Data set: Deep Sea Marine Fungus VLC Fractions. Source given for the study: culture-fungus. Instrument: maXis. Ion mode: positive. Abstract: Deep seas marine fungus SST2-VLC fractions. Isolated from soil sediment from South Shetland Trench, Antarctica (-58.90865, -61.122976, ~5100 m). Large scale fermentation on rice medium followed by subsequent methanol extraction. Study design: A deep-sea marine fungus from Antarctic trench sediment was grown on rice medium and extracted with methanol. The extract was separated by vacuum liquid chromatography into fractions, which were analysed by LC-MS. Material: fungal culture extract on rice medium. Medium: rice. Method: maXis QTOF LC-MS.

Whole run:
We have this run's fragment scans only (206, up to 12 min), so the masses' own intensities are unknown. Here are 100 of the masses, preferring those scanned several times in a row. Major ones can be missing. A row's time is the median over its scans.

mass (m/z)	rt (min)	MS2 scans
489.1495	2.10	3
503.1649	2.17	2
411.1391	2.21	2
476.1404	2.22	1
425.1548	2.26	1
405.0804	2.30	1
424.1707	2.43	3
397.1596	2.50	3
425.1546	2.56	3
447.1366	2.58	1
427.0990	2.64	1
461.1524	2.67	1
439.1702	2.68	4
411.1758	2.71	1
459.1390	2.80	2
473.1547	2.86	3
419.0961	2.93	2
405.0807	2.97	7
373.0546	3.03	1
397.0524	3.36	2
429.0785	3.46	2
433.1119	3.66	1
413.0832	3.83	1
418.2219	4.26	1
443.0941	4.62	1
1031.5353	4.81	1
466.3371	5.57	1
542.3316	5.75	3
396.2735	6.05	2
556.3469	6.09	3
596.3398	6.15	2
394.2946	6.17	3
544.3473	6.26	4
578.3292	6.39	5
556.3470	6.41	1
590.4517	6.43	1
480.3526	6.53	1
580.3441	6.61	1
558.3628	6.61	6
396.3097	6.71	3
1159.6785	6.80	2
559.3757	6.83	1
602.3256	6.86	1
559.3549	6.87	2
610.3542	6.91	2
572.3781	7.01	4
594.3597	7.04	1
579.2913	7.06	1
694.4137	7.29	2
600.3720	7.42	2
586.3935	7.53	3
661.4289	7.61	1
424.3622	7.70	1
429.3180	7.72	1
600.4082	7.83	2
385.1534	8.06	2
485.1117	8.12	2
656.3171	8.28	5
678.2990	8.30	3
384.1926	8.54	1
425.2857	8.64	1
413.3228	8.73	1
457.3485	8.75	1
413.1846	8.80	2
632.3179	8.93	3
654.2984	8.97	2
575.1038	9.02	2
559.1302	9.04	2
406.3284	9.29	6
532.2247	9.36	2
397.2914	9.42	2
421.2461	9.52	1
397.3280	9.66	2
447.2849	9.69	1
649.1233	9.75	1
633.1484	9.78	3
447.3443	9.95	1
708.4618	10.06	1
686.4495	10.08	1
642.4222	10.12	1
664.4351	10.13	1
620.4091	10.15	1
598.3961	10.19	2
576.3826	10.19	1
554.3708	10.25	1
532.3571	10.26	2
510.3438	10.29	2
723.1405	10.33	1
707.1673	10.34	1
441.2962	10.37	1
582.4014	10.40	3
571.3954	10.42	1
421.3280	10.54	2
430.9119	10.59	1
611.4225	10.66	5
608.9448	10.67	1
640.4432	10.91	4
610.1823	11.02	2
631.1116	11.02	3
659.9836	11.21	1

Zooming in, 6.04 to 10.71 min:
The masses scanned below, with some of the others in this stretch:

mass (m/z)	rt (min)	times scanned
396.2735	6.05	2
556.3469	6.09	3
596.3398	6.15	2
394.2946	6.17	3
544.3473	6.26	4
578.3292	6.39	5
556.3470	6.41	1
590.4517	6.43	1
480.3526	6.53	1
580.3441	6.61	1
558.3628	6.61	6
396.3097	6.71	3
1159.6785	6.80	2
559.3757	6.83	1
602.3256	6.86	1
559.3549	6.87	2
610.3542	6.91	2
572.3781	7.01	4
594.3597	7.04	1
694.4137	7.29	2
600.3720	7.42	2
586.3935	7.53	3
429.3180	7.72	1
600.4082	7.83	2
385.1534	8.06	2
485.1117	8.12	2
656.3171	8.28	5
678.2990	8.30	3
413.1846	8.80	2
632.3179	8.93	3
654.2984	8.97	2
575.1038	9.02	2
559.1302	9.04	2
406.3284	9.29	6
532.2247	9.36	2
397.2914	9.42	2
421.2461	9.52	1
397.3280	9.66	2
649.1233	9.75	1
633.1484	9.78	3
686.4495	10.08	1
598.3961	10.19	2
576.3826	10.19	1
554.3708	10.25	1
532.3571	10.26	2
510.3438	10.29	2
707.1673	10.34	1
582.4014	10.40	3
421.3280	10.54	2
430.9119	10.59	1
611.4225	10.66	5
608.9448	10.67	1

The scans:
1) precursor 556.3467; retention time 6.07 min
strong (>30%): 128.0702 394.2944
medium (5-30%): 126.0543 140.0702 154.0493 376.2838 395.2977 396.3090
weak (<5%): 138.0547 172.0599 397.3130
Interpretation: Best ion formula, uncertain: C29H50NO9+. Confidence 0.65.
Peak assignments: 126.0543 = C6H8NO2+; 128.0702 = C6H10NO2+; 140.0702 = C7H10NO2+; 154.0493 = C7H8NO3+; 376.2838 = C23H38NO3+; 394.2944 = C23H40NO4+; 396.3090 = C23H42NO4+

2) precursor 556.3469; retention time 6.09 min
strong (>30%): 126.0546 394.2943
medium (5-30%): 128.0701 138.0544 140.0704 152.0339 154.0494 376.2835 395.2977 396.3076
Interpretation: Best ion formula, uncertain: C29H50NO9+. Confidence 0.65.
Peak assignments: 126.0546 = C6H8NO2+; 128.0701 = C6H10NO2+; 138.0544 = C7H8NO2+; 140.0704 = C7H10NO2+; 152.0339 = C7H6NO3+; 154.0494 = C7H8NO3+; 376.2835 = C23H38NO3+; 394.2943 = C23H40NO4+

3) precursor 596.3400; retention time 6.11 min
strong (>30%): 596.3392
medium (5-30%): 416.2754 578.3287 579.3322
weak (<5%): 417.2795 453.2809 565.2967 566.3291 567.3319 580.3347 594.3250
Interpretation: Tentative formulas, best first: C29H51NNaO10+ 0.17. Precursor loses H2O to 578.3287, CH2O to 566.3291.

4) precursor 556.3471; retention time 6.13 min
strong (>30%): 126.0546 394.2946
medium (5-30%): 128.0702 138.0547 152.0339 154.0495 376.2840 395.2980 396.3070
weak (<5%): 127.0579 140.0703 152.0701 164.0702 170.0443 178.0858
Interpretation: Best ion formula, uncertain: C29H50NO9+. Confidence 0.65.
Peak assignments: 126.0546 = C6H8NO2+; 128.0702 = C6H10NO2+; 138.0547 = C7H8NO2+; 152.0339 = C7H6NO3+; 152.0701 = C8H10NO2+; 154.0495 = C7H8NO3+; 376.2840 = C23H38NO3+; 394.2946 = C23H40NO4+

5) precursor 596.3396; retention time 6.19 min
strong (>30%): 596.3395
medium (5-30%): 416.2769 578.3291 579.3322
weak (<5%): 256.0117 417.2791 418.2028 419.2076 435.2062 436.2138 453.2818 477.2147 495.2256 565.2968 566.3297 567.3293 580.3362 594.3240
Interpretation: Precursor loses H2O to 578.3291, C6H12O6 to 416.2769.

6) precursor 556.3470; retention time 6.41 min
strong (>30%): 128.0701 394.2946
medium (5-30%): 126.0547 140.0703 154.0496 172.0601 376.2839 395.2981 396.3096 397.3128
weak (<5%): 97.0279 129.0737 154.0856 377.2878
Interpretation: Best ion formula, uncertain: C29H50NO9+. Confidence 0.65.
Peak assignments: 126.0547 = C6H8NO2+; 128.0701 = C6H10NO2+; 140.0703 = C7H10NO2+; 154.0496 = C7H8NO3+; 172.0601 = C7H10NO4+; 376.2839 = C23H38NO3+; 394.2946 = C23H40NO4+; 396.3096 = C23H42NO4+

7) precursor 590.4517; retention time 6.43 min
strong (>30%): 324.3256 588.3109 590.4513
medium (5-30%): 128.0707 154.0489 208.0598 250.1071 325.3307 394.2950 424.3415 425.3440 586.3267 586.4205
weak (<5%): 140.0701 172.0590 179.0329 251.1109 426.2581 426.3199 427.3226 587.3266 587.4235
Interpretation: Fragments with one fitting formula: 154.0489 C7H8NO3+, 140.0701 C7H10NO2+.

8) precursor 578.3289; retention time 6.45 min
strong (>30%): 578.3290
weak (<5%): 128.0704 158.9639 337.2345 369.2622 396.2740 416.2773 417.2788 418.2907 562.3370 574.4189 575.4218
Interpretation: Precursor loses C6H10O5 to 416.2773. Fragments with one fitting formula: 128.0704 C6H10NO2+.

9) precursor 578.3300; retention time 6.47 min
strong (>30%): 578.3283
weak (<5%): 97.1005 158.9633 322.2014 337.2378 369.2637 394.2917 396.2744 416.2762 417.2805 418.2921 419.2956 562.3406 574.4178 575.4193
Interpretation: Precursor loses C6H10O5 to 416.2762. Fragments with one fitting formula: 97.1005 C7H13+.

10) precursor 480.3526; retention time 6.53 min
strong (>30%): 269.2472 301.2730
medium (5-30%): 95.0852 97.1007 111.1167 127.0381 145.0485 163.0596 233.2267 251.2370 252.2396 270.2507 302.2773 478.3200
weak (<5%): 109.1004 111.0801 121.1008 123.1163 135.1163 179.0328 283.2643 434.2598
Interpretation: C24H50NO8+; most likely C24H46O8 as [M+NH4]+. No structure assigned. Confidence 0.82.
Peak assignments: 95.0852 = C7H11+; 97.1007 = C7H13+; 111.0801 = C7H11O+; 111.1167 = C8H15+; 127.0381 = C6H7O3+; 145.0485 = C6H9O4+; 163.0596 = C6H11O5+; 251.2370 = C17H31O+; 269.2472 = C17H33O2+; 301.2730 = C18H37O3+

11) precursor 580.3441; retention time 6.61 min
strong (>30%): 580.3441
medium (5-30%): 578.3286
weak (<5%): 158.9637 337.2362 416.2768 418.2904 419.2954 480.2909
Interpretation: Best ion formula, uncertain: C29H51NNaO9+.

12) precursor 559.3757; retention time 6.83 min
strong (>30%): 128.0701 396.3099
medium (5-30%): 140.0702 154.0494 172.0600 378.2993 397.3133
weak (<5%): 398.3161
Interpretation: Tentative formulas, best first: C29H55N2O6S+ 0.75. If C29H55N2O6S+: peaks explained: 396.3099 C23H42NO4+, 378.2993 C23H40NO3+, 172.0600 C7H10NO4+, 154.0494 C7H8NO3+, 140.0702 C7H10NO2+, 128.0701 C6H10NO2+.

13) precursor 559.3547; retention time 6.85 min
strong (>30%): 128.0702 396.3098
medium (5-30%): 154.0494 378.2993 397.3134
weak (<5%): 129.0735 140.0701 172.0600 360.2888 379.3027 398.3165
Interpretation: Tentative formulas, best first: C32H51N2O4S+ 0.19. Fragments with one fitting formula: 154.0494 C7H8NO3+, 128.0702 C6H10NO2+.

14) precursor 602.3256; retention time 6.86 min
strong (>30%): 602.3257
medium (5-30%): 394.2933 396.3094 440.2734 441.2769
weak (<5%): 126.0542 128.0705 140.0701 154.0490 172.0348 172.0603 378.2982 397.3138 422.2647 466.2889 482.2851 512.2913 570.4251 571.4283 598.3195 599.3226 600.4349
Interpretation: Precursor loses C6H10O5 to 440.2734. Fragments with one fitting formula: 154.0490 C7H8NO3+, 140.0701 C7H10NO2+, 128.0705 C6H10NO2+, 126.0542 C6H8NO2+.

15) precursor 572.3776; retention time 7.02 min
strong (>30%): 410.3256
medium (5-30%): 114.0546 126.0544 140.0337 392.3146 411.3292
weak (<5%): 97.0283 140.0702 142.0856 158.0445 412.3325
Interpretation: C30H54NO9+; most likely C30H53NO9 as [M+H]+. No structure assigned. Confidence 0.88.
Peak assignments: 114.0546 = C5H8NO2+; 126.0544 = C6H8NO2+; 140.0337 = C6H6NO3+; 140.0702 = C7H10NO2+; 158.0445 = C6H8NO4+; 392.3146 = C24H42NO3+; 410.3256 = C24H44NO4+

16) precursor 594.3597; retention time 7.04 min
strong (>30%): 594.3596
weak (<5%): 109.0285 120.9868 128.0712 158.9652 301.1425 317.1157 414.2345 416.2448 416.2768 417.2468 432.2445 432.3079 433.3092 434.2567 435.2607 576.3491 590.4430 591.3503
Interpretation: Elutes with scan 15, and together they fit one molecule, C30H53NO9, as [M+H]+ there and [M+Na]+ here. The ion is then C30H53NNaO9+.

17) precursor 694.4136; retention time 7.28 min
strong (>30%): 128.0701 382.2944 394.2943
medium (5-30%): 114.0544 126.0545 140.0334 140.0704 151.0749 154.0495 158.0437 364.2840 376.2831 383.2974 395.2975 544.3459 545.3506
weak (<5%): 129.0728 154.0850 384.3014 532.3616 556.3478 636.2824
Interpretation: C37H60NO11+; most likely C37H59NO11 as [M+H]+. No structure assigned. Confidence 0.84.
Peak assignments: 114.0544 = C5H8NO2+; 126.0545 = C6H8NO2+; 128.0701 = C6H10NO2+; 140.0334 = C6H6NO3+; 140.0704 = C7H10NO2+; 151.0749 = C9H11O2+; 154.0495 = C7H8NO3+; 158.0437 = C6H8NO4+; 364.2840 = C22H38NO3+; 376.2831 = C23H38NO3+; 382.2944 = C22H40NO4+; 394.2943 = C23H40NO4+; 532.3616 = C31H50NO6+; 544.3459 = C28H50NO9+

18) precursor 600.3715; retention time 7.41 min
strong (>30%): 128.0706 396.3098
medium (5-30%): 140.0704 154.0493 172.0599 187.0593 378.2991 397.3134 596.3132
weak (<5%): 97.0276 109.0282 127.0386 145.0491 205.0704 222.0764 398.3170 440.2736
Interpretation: C31H54NO10+; most likely C31H53NO10 as [M+H]+. No structure assigned. Confidence 0.97. Likely class: Fatty Acyls.
Structure candidates for C31H53NO10 [M+H]+, most likely first: epicoccamide C, CC(=O)OCC1OC(OCCCCCCCCCCCCCCC(C)C(O)=C2C(=O)C(C)N(C)C2=O)C(O)C(O)C1O 0.14; Epicoccamide B, CC(=O)OC1C(O)C(CO)OC(OCCCCCCCCCCCCCCC(C)C(O)=C2C(=O)C(C)N(C)C2=O)C1O 0.09; something else 0.77
Peak assignments: 109.0282 = C6H5O2+; 128.0706 = C6H10NO2+; 140.0704 = C7H10NO2+; 154.0493 = C7H8NO3+; 172.0599 = C7H10NO4+; 187.0593 = C8H11O5+; 205.0704 = C8H13O6+; 378.2991 = C23H40NO3+; 396.3098 = C23H42NO4+

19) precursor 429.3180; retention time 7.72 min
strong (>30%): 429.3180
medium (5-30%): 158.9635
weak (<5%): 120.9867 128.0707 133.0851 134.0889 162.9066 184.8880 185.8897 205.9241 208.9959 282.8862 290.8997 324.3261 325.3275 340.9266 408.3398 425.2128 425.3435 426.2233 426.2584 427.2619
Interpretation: Best ion formula, uncertain: C22H46NaO6+. This ion alone may not settle the call.

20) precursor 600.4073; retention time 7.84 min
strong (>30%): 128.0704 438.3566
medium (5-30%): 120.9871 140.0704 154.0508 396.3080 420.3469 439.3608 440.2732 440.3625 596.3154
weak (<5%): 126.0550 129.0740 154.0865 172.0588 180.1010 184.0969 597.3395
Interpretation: Fragments with one fitting formula: 140.0704 C7H10NO2+, 128.0704 C6H10NO2+.

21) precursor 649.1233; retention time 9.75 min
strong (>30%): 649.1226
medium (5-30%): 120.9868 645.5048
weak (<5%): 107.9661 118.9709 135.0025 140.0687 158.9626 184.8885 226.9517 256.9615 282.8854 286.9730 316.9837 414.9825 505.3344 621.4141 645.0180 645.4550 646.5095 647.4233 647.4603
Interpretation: Reads as inorganic or metal-containing ion. Confidence 0.65.

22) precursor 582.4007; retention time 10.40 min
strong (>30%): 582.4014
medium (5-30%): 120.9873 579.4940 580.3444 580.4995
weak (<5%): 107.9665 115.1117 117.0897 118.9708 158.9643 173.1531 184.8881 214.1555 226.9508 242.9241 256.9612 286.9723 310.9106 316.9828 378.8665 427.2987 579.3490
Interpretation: Fragments with one fitting formula: 173.1531 C10H21O2+, 115.1117 C7H15O+.

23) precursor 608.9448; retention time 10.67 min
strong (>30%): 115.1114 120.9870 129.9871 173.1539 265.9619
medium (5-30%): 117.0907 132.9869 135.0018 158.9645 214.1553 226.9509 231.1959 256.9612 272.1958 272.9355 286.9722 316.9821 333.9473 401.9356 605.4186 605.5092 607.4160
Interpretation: Fragments with one fitting formula: 117.0907 C6H13O2+, 115.1114 C7H15O+.

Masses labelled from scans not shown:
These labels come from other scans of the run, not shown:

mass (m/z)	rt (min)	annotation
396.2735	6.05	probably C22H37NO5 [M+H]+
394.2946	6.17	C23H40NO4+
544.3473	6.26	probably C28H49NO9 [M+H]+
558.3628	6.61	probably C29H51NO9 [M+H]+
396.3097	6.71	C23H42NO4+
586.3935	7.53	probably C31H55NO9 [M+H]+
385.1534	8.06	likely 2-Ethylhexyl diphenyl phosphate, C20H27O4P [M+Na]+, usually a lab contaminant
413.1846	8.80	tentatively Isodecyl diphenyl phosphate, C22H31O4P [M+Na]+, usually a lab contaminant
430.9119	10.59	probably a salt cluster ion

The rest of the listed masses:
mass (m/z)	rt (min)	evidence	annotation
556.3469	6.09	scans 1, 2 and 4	tentatively C29H50NO9+
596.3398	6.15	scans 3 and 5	unlabelled
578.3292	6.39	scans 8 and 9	unlabelled
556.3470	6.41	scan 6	tentatively C29H50NO9+
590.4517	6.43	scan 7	unlabelled
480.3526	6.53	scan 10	probably C24H46O8 [M+NH4]+
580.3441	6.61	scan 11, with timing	probably [M+Na]+ of the molecule that gives 558.3628 (C29H51NO9)
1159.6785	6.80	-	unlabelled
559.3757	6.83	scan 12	unlabelled
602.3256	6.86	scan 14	unlabelled
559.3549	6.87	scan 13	unlabelled
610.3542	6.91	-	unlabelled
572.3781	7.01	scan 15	probably C30H53NO9 [M+H]+
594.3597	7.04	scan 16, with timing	probably [M+Na]+ of the molecule that gives 572.3781 (C30H53NO9)
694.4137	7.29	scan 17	probably C37H59NO11 [M+H]+
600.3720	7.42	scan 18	probably C31H53NO10 [M+H]+
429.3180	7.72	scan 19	tentatively C22H46NaO6+
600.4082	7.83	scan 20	unlabelled
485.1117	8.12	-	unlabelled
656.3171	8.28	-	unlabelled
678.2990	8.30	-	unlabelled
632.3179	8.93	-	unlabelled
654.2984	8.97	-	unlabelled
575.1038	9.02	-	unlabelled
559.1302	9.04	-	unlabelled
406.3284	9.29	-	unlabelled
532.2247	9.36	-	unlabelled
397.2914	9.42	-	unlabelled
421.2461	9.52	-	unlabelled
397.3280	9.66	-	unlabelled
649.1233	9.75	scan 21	probably an inorganic or metal-containing ion
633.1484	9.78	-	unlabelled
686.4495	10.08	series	likely a PEG-type polymer or detergent, in a series 44.026 Da apart in neutral mass
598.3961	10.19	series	likely a PEG-type polymer or detergent, in a series 44.026 Da apart in neutral mass
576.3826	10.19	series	likely a PEG-type polymer or detergent, in a series 44.026 Da apart in neutral mass
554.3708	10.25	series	likely a PEG-type polymer or detergent, in a series 44.026 Da apart in neutral mass
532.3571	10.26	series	likely a PEG-type polymer or detergent, in a series 44.026 Da apart in neutral mass
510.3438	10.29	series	likely a PEG-type polymer or detergent, in a series 44.026 Da apart in neutral mass
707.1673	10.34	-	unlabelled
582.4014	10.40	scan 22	unlabelled
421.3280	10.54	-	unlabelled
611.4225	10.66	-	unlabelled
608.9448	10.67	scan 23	unlabelled

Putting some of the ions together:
- At 6.61 min, 2 masses probably come from one molecule, C29H51NO9: 558.3628 [M+H]+ and 580.3441 [M+Na]+.
- At 7.01 min, 2 masses probably come from one molecule, C30H53NO9: 572.3781 [M+H]+ and 594.3597 [M+Na]+.